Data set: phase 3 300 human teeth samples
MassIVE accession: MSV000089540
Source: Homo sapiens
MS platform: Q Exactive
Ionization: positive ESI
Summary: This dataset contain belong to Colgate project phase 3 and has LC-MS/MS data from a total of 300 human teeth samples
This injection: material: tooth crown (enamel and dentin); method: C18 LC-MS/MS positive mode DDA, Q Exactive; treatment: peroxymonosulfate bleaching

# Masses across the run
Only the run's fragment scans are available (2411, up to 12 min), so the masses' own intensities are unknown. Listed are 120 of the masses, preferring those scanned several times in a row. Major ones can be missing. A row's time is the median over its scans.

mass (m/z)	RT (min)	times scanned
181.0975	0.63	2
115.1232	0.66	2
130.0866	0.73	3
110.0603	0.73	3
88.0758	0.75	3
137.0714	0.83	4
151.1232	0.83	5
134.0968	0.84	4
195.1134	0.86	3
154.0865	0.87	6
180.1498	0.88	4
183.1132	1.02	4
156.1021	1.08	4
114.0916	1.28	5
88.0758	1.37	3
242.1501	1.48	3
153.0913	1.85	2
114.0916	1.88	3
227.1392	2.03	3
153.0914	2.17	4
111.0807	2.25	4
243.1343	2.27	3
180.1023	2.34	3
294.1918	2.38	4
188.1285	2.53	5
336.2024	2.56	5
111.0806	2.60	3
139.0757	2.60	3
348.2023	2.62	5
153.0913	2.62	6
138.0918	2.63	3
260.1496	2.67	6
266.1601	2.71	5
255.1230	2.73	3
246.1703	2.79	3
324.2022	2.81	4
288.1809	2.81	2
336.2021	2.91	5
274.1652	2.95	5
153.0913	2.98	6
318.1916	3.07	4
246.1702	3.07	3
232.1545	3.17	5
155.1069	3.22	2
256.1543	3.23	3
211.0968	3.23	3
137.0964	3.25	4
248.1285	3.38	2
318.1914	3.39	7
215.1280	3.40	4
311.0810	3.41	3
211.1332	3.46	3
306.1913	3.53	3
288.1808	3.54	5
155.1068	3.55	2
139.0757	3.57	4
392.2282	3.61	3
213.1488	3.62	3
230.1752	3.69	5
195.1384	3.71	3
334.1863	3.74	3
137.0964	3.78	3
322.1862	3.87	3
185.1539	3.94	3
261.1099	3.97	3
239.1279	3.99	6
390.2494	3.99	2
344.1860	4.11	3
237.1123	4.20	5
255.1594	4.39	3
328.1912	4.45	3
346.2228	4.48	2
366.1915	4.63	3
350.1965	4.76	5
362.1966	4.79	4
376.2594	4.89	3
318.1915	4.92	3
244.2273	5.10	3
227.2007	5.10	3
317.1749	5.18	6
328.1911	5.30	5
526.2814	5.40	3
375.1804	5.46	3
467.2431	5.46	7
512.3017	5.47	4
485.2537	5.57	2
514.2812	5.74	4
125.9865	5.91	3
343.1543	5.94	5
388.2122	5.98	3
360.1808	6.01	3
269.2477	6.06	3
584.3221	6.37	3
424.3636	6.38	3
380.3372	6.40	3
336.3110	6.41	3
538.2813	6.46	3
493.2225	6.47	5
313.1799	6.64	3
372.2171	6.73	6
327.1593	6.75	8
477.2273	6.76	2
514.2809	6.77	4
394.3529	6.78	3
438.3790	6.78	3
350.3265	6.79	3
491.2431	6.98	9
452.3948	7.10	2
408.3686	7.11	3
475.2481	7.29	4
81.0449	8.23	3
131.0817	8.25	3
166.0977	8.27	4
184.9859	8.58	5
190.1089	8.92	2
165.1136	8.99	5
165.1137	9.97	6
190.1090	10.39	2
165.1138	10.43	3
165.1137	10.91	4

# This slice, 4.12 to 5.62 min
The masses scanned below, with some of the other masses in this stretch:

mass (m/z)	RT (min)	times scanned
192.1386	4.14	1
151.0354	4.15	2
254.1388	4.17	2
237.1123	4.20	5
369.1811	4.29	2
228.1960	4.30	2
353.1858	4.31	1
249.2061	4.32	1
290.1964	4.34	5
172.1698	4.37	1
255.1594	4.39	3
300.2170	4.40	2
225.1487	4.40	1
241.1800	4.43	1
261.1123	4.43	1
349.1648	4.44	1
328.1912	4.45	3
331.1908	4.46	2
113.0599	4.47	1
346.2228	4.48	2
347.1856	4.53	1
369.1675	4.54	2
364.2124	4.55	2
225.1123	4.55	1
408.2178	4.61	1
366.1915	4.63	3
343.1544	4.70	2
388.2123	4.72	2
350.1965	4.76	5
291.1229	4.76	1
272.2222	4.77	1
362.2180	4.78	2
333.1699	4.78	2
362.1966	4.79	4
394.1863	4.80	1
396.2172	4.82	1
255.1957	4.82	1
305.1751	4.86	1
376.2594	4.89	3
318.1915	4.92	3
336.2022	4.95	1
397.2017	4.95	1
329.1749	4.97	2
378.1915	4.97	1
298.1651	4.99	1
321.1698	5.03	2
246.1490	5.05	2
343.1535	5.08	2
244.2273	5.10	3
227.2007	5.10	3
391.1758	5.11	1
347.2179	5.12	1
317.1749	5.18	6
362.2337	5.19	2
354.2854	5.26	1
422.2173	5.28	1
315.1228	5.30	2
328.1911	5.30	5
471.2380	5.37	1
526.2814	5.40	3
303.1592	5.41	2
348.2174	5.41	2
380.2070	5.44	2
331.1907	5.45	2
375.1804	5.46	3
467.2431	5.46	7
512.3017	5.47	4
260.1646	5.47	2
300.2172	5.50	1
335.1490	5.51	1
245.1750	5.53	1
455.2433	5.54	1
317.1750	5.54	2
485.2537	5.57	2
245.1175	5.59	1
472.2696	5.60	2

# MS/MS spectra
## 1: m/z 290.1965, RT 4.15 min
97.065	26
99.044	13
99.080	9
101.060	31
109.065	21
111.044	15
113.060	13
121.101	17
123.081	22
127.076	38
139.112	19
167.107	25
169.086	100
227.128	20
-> Likely formula C14H24O5 ([M+NH4]+, ion C14H28NO5+). Confidence 0.89.
Fragment ions: 227.128 C12H19O4+ | 139.112 C9H15O+ | 127.076 C7H11O2+ | 121.101 C9H13+ | 113.060 C6H9O2+ | 111.044 C6H7O2+ | 109.065 C7H9O+ | 101.060 C5H9O2+ | 99.080 C6H11O+ | 99.044 C5H7O2+ | 97.065 C6H9O+

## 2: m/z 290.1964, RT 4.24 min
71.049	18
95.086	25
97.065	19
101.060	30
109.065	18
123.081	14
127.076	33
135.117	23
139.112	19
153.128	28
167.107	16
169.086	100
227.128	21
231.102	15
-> Likely formula C14H24O5 ([M+NH4]+, ion C14H28NO5+). Confidence 0.86.
Fragment ions: 227.128 C12H19O4+ | 153.128 C10H17O+ | 139.112 C9H15O+ | 135.117 C10H15+ | 127.076 C7H11O2+ | 109.065 C7H9O+ | 101.060 C5H9O2+ | 97.065 C6H9O+ | 95.086 C7H11+ | 71.049 C4H7O+

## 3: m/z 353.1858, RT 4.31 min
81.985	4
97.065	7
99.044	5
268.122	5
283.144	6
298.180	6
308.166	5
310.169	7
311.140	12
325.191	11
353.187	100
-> Likely formula C21H24N2O3 ([M+H]+, ion C21H25N2O3+). Confidence 0.93.
Fragment ions: 353.187 C21H25N2O3+ (precursor) | 325.191 C20H25N2O2+ (CO lost) | 311.140 C18H19N2O3+ (C3H6 lost) | 310.169 C19H22N2O2+• | 298.180 C19H24NO2+ (C2HNO lost) | 283.144 C17H19N2O2+ (C4H6O lost) | 268.122 C16H16N2O2+• | 99.044 C5H7O2+ | 97.065 C6H9O+

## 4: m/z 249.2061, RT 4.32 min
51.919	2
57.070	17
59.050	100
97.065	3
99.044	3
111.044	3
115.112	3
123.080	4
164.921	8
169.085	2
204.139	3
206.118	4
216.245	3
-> Likely formula C13H28O4 ([M+H]+, ion C13H29O4+). Confidence 0.96.
Fragment ions: 59.050 C3H7O+ | 57.070 C4H9+
Possible structures for C13H28O4 [M+H]+ (probability): Tri(propylene glycol) butyl ether, CCCCOCC(C)OCC(C)OCC(C)O (0.11) | 2-[2-(2-butoxypropoxy)propoxy]propan-1-ol, CCCCOC(C)COC(C)COC(C)CO (0.04) | 3-[3-(3-butoxypropoxy)propoxy]propan-1-ol, CCCCOCCCOCCCOCCCO (0.03) | something else (0.82)

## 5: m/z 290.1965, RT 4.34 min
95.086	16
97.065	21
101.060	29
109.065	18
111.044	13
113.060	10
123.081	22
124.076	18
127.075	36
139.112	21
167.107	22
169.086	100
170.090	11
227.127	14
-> Likely formula C14H24O5 ([M+NH4]+, ion C14H28NO5+). Confidence 0.88.
Fragment ions: 227.127 C12H19O4+ | 139.112 C9H15O+ | 127.075 C7H11O2+ | 113.060 C6H9O2+ | 111.044 C6H7O2+ | 109.065 C7H9O+ | 101.060 C5H9O2+ | 97.065 C6H9O+ | 95.086 C7H11+

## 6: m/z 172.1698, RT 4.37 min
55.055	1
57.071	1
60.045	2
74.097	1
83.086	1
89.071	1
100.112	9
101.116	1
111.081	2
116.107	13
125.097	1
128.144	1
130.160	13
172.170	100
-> Likely formula C10H21NO ([M+H]+, ion C10H22NO+). Confidence 0.98. Likely class: Carboxylic acids and derivatives.
Fragment ions: 172.170 C10H22NO+ (precursor) | 130.160 C8H20N+ (C2H2O lost) | 128.144 C8H18N+ (C2H4O lost) | 116.107 C6H14NO+ (C4H8 lost) | 100.112 C6H14N+ (C4H8O lost) | 83.086 C6H11+ (C4H11NO lost) | 74.097 C4H12N+ (C6H10O lost) | 60.045 C2H6NO+ | 57.071 C4H9+ | 55.055 C4H7+
Possible structures for C10H21NO [M+H]+ (probability): N,N-Dibutylacetamide, CCCCN(CCCC)C(C)=O (0.37) | N-octylacetamide, CCCCCCCCNC(C)=O (0.09) | something else (0.54)

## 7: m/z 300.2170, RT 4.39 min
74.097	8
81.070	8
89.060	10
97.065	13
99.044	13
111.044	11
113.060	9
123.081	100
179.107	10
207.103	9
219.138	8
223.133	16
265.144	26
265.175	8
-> Tentative composition C16H30NO4+. Confidence 0.85.
Fragment ions: 223.133 C13H19O3+ | 219.138 C14H19O2+ | 113.060 C6H9O2+ | 111.044 C6H7O2+ | 99.044 C5H7O2+ | 97.065 C6H9O+ | 81.070 C6H9+

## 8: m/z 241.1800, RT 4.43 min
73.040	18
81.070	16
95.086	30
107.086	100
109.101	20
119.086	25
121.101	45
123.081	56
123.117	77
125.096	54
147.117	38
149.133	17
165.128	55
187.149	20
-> The ion is C14H25O3+. Confidence 1.00.
Fragment ions: 187.149 C14H19+ (3 H2O lost) | 165.128 C11H17O+ (C3H8O2 lost) | 149.133 C11H17+ (C3H8O3 lost) | 147.117 C11H15+ | 125.096 C8H13O+ | 123.117 C9H15+ | 121.101 C9H13+ | 119.086 C9H11+ | 109.101 C8H13+ | 107.086 C8H11+ | 95.086 C7H11+ | 81.070 C6H9+

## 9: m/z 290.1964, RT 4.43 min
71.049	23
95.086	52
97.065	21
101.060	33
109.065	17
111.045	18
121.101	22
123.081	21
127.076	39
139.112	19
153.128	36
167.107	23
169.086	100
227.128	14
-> Likely formula C14H24O5 ([M+NH4]+, ion C14H28NO5+). Confidence 0.88.
Fragment ions: 227.128 C12H19O4+ | 153.128 C10H17O+ | 139.112 C9H15O+ | 127.076 C7H11O2+ | 121.101 C9H13+ | 111.045 C6H7O2+ | 109.065 C7H9O+ | 101.060 C5H9O2+ | 97.065 C6H9O+ | 95.086 C7H11+ | 71.049 C4H7O+

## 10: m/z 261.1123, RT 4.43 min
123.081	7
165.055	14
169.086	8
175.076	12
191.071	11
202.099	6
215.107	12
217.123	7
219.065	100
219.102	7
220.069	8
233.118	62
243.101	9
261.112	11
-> The ion is C15H17O4+. Confidence 1.00.
Fragment ions: 261.112 C15H17O4+ (precursor) | 243.101 C15H15O3+ (H2O lost) | 233.118 C14H17O3+ (CO lost) | 219.102 C13H15O3+ (C2H2O lost) | 219.065 C12H11O4+ (C3H6 lost) | 217.123 C14H17O2+ (CO2 lost) | 215.107 C14H15O2+ (CH2O2 lost) | 191.071 C11H11O3+ (C4H6O lost) | 175.076 C11H11O2+ (C4H6O2 lost) | 169.086 C9H13O3+ (C6H4O lost) | 165.055 C9H9O3+ (C6H8O lost)

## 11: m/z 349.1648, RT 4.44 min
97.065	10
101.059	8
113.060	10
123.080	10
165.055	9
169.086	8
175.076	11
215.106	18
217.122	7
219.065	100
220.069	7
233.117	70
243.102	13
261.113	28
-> The ion is C19H25O6+. Confidence 1.00.
Fragment ions: 261.113 C15H17O4+ (C4H8O2 lost) | 243.102 C15H15O3+ | 233.117 C14H17O3+ | 219.065 C12H11O4+ | 215.106 C14H15O2+ | 175.076 C11H11O2+ | 169.086 C9H13O3+ | 165.055 C9H9O3+ | 113.060 C6H9O2+ | 101.059 C5H9O2+ | 97.065 C6H9O+

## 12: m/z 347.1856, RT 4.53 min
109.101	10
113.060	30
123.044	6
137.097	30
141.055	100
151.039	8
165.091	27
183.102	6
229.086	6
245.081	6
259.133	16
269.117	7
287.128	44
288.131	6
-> The ion is C20H27O5+. Confidence 0.98.
Fragment ions: 287.128 C17H19O4+ (C3H8O lost) | 269.117 C17H17O3+ | 259.133 C16H19O3+ (C4H8O2 lost) | 245.081 C14H13O4+ | 229.086 C14H13O3+ | 183.102 C10H15O3+ | 165.091 C10H13O2+ | 151.039 C8H7O3+ | 141.055 C7H9O3+ | 137.097 C9H13O+ | 123.044 C7H7O2+ | 113.060 C6H9O2+ | 109.101 C8H13+

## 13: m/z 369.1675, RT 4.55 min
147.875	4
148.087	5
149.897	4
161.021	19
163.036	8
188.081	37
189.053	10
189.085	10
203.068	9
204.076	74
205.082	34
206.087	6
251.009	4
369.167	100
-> The ion is C20H26NaO5+. Another ion of the same compound would help confirm this. Confidence 0.97.
Fragment ions: 369.167 C20H26NaO5+ (precursor) | 204.076 C10H13NaO3+• | 203.068 C10H12NaO3+ | 189.053 C9H10NaO3+ | 188.081 C10H13NaO2+• | 161.021 C7H6NaO3+

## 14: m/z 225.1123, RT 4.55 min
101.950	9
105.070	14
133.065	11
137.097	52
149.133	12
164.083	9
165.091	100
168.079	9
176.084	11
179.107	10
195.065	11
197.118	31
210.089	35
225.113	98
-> Likely formula C12H16O4 ([M+H]+, ion C12H17O4+). Confidence 0.96.
Fragment ions: 225.113 C12H17O4+ (precursor) | 210.089 C11H14O4+• | 197.118 C11H17O3+ (CO lost) | 195.065 C10H11O4+ (C2H6 lost) | 179.107 C11H15O2+ (CH2O2 lost) | 176.084 C11H12O2+• | 165.091 C10H13O2+ (C2H4O2 lost) | 137.097 C9H13O+ (C3H4O3 lost) | 133.065 C9H9O+ (C3H8O3 lost) | 105.070 C8H9+
Possible structures for C12H16O4 [M+H]+ (probability): COC1=C(C)C(=O)C(OC)=C(C(C)C)C1=O (0.18) | COC1=C(OC)C(=O)C(C(C)C)=C(C)C1=O (0.05) | something else (0.77)

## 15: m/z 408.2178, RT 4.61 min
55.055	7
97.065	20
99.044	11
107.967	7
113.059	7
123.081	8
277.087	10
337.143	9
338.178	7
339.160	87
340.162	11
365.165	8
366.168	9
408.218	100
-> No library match. Candidate ion formulas, none certain: C25H30NO4+ 0.54. Under C25H30NO4+: fragment formulas: 339.160 C21H23O4+, 277.087 C18H13O3+, 113.059 C6H9O2+, 99.044 C5H7O2+, 97.065 C6H9O+, 55.055 C4H7+.

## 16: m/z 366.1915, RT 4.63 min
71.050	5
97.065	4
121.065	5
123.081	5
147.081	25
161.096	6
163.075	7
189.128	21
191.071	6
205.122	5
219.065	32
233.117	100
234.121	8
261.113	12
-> Likely formula C19H24O6 ([M+NH4]+, ion C19H28NO6+). Confidence 0.97.
Fragment ions: 261.113 C15H17O4+ | 233.117 C14H17O3+ | 219.065 C12H11O4+ | 205.122 C13H17O2+ | 191.071 C11H11O3+ | 189.128 C13H17O+ | 163.075 C10H11O2+ | 161.096 C11H13O+ | 147.081 C10H11O+ | 121.065 C8H9O+ | 71.050 C4H7O+

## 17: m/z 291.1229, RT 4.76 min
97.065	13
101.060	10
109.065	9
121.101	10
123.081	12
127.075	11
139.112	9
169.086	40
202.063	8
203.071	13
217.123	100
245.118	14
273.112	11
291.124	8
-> The ion is C16H19O5+. Confidence 1.00.
Fragment ions: 291.124 C16H19O5+ (precursor) | 273.112 C16H17O4+ (H2O lost) | 245.118 C15H17O3+ (CH2O2 lost) | 217.123 C14H17O2+ (C2H2O3 lost) | 203.071 C12H11O3+ (C4H8O2 lost) | 169.086 C9H13O3+ | 139.112 C9H15O+ | 127.075 C7H11O2+ | 121.101 C9H13+ | 109.065 C7H9O+ | 101.060 C5H9O2+ | 97.065 C6H9O+

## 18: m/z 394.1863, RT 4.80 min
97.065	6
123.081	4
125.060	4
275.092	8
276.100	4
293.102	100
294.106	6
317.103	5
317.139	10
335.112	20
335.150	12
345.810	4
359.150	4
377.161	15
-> Likely formula C20H24O7 ([M+NH4]+, ion C20H28NO7+). Confidence 0.99.
Fragment ions: 377.161 C20H25O7+ (NH3 lost) | 335.150 C18H23O6+ (C2H5NO lost) | 335.112 C17H19O7+ (C3H9N lost) | 317.139 C18H21O5+ (C2H7NO2 lost) | 317.103 C17H17O6+ | 293.102 C15H17O6+ | 275.092 C15H15O5+ | 125.060 C7H9O2+ | 97.065 C6H9O+

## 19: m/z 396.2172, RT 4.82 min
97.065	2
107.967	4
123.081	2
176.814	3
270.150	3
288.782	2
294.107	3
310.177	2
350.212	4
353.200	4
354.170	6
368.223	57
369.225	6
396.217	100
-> The ion is C24H30NO4+. Confidence 0.99.
Fragment ions: 396.217 C24H30NO4+ (precursor) | 368.223 C23H30NO3+ (CO lost) | 354.170 C21H24NO4+ (C3H6 lost) | 350.212 C23H28NO2+ (CH2O2 lost) | 270.150 C17H20NO2+ | 97.065 C6H9O+

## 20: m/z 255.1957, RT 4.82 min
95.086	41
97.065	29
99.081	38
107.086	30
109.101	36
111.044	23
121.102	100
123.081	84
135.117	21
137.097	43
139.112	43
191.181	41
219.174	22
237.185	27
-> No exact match. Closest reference: 1-methyl-4-(6-methylhept-5-en-2-yl)-2,3-dioxabicyclo[2.2.2]oct-5-ene, CC(C)=CCCC(C)C12C=CC(C)(CC1)OO2 ([M+H]+ 237.1849), shifted by +18.0106 (+H2O). Ion formula C15H27O3+. The link is tentative.
Fragment ions: 237.185 C15H25O2+ (H2O lost) | 219.174 C15H23O+ (2 H2O lost) | 191.181 C14H23+ (CH2O2 + H2O lost) | 139.112 C9H15O+ | 137.097 C9H13O+ | 135.117 C10H15+ | 121.102 C9H13+ | 109.101 C8H13+ | 107.086 C8H11+ | 99.081 C6H11O+ | 97.065 C6H9O+ | 95.086 C7H11+

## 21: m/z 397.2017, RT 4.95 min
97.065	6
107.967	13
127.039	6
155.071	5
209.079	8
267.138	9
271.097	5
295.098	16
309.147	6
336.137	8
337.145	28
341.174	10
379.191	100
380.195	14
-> Tentative composition C24H29O5+. Confidence 0.77.
Fragment ions: 379.191 C24H27O4+ (H2O lost) | 341.174 C21H25O4+ (C3H4O lost) | 337.145 C21H21O4+ (C3H8O lost) | 295.098 C18H15O4+ | 271.097 C16H15O4+ | 267.138 C18H19O2+ | 155.071 C8H11O3+ | 127.039 C6H7O3+ | 97.065 C6H9O+

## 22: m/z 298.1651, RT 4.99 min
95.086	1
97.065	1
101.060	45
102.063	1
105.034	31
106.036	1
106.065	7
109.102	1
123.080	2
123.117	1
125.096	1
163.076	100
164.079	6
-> The ion is C15H24NO5+. Confidence 1.00.
Fragment ions: 163.076 C10H11O2+ | 105.034 C7H5O+ | 101.060 C5H9O2+

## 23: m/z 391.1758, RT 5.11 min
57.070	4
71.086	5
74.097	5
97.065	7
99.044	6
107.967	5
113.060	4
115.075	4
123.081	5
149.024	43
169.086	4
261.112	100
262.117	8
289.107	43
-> Likely formula C21H26O7 ([M+H]+, ion C21H27O7+). Confidence 0.94.
Fragment ions: 289.107 C16H17O5+ | 261.112 C15H17O4+ | 149.024 C8H5O3+ | 115.075 C6H11O2+ | 113.060 C6H9O2+ | 99.044 C5H7O2+ | 97.065 C6H9O+ | 71.086 C5H11+ | 57.070 C4H9+

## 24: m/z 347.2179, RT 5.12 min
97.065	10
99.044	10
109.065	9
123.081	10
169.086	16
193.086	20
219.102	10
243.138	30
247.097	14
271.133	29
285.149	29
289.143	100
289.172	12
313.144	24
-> Tentative composition C16H31N2O6+. Another ion of the same compound would help confirm this. Some main peaks are unassigned, so the spectrum may be mixed.

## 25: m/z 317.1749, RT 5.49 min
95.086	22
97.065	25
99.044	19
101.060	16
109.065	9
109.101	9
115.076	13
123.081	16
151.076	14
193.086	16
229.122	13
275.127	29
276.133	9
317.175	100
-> Likely formula C19H24O4 ([M+H]+, ion C19H25O4+). Confidence 0.83.
Fragment ions: 317.175 C19H25O4+ (precursor) | 229.122 C15H17O2+ (C4H8O2 lost) | 193.086 C11H13O3+ | 151.076 C9H11O2+ | 115.076 C6H11O2+ | 109.101 C8H13+ | 109.065 C7H9O+ | 101.060 C5H9O2+ | 99.044 C5H7O2+ | 97.065 C6H9O+ | 95.086 C7H11+

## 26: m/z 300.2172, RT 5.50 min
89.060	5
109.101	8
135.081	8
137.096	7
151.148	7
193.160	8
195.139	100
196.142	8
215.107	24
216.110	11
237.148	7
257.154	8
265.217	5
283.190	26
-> Likely formula C16H26O4 ([M+NH4]+, ion C16H30NO4+). Confidence 0.94.
Fragment ions: 283.190 C16H27O4+ (NH3 lost) | 237.148 C14H21O3+ | 195.139 C12H19O2+ | 193.160 C13H21O+ | 151.148 C11H19+ | 137.096 C9H13O+ | 135.081 C9H11O+ | 109.101 C8H13+

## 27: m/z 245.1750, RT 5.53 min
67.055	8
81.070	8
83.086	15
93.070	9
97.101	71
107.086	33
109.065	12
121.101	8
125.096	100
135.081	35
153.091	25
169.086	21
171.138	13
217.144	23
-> Likely formula C13H24O4 ([M+H]+, ion C13H25O4+). Confidence 1.00. Likely class: Fatty Acyls.
Fragment ions: 217.144 C11H21O4+ (C2H4 lost) | 171.138 C10H19O2+ (C3H6O2 lost) | 125.096 C8H13O+ | 121.101 C9H13+ | 109.065 C7H9O+ | 107.086 C8H11+ | 97.101 C7H13+ | 93.070 C7H9+ | 83.086 C6H11+ | 81.070 C6H9+ | 67.055 C5H7+

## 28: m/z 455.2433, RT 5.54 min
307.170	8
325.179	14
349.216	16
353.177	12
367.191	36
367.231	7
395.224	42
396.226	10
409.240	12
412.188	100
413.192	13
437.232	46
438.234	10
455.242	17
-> The ion is C27H35O6+. Confidence 0.94.
Fragment ions: 455.242 C27H35O6+ (precursor) | 437.232 C27H33O5+ (H2O lost) | 412.188 C24H28O6+• | 409.240 C26H33O4+ (CH2O2 lost) | 395.224 C25H31O4+ (C2H4O2 lost) | 367.191 C23H27O4+ (C4H8O2 lost) | 349.216 C24H29O2+ | 325.179 C21H25O3+ | 307.170 C21H23O2+

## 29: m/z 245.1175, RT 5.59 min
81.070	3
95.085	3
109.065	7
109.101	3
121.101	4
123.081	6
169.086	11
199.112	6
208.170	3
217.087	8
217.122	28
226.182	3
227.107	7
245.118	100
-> The ion is C15H17O3+. Confidence 1.00.
Fragment ions: 245.118 C15H17O3+ (precursor) | 227.107 C15H15O2+ (H2O lost) | 217.122 C14H17O2+ (CO lost) | 217.087 C13H13O3+ (C2H4 lost) | 199.112 C14H15O+ (CH2O2 lost) | 169.086 C9H13O3+ (C6H4 lost) | 121.101 C9H13+ | 109.101 C8H13+ | 109.065 C7H9O+ | 95.085 C7H11+ | 81.070 C6H9+

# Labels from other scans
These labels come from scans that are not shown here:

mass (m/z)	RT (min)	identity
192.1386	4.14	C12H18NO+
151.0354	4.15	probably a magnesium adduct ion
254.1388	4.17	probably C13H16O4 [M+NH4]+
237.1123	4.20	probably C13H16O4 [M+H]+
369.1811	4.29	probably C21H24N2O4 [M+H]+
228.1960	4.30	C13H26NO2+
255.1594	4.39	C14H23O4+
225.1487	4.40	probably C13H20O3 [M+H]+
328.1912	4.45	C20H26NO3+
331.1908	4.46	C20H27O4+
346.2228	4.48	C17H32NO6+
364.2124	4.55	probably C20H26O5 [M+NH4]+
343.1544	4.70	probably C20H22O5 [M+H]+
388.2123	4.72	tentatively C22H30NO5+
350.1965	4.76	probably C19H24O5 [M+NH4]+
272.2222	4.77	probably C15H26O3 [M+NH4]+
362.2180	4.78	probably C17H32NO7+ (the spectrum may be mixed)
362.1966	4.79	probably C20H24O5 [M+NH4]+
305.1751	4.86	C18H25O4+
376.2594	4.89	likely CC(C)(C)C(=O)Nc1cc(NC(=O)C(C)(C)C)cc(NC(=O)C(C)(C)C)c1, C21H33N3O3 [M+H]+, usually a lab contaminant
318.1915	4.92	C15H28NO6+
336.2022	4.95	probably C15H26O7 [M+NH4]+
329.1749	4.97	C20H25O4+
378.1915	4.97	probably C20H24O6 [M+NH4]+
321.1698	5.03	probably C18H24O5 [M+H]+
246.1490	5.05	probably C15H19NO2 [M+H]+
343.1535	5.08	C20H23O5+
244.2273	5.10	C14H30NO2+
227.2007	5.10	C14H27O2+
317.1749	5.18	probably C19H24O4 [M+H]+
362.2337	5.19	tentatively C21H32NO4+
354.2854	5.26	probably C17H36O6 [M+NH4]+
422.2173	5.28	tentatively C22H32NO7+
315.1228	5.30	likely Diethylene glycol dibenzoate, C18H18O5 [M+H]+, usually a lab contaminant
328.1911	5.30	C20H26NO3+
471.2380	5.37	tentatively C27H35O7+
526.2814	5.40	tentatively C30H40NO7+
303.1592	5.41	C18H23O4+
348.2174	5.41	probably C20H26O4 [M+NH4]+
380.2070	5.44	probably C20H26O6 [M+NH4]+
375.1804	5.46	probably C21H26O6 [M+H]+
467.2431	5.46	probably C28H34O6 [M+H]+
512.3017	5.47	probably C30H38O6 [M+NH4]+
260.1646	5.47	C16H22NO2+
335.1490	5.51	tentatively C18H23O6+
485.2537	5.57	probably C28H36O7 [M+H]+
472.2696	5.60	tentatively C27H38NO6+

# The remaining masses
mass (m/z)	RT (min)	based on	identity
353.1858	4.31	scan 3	probably C21H24N2O3 [M+H]+
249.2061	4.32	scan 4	probably C13H28O4 [M+H]+
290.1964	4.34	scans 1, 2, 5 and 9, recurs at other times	probably C14H24O5 [M+NH4]+ (perhaps background, or a peak's tail)
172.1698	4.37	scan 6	probably C10H21NO [M+H]+
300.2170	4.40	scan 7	tentatively C16H30NO4+
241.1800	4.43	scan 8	C14H25O3+
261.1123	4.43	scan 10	C15H17O4+
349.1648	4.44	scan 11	C19H25O6+
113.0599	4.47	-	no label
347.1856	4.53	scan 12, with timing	probably [M+H]+ of the molecule that gives 364.2124 (C20H26O5)
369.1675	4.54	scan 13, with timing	probably [M+Na]+ of the molecule that gives 364.2124 (C20H26O5)
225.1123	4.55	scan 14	probably C12H16O4 [M+H]+
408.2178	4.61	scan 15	no label
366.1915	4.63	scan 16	probably C19H24O6 [M+NH4]+
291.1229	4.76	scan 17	C16H19O5+
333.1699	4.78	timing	probably [M+H]+ of the molecule that gives 350.1965 (C19H24O5)
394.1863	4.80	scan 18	probably C20H24O7 [M+NH4]+
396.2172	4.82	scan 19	C24H30NO4+
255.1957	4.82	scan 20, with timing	probably [M+H]+ of the molecule that gives 272.2222 (C15H26O3)
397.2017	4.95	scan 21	tentatively C24H29O5+
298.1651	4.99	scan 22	C15H24NO5+
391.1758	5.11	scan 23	probably C21H26O7 [M+H]+
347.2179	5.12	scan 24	tentatively C16H31N2O6+ (the spectrum may be mixed)
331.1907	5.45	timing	probably [M+H]+ of the molecule that gives 348.2174 (C20H26O4)
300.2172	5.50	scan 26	probably C16H26O4 [M+NH4]+
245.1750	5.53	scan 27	probably C13H24O4 [M+H]+
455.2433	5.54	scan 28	C27H35O6+
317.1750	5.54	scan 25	probably C19H24O4 [M+H]+
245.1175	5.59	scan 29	C15H17O3+

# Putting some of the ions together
- At 4.55 min, 3 masses probably come from one molecule, C20H26O5: 364.2124 [M+NH4]+, 347.1856 [M+H]+ and 369.1675 [M+Na]+.
- At 4.76 min, 2 masses probably come from one molecule, C19H24O5: 350.1965 [M+NH4]+ and 333.1699 [M+H]+.
- At 4.77 min, 2 masses probably come from one molecule, C15H26O3: 272.2222 [M+NH4]+ and 255.1957 [M+H]+.
- At 5.41 min, 2 masses probably come from one molecule, C20H26O4: 348.2174 [M+NH4]+ and 331.1907 [M+H]+.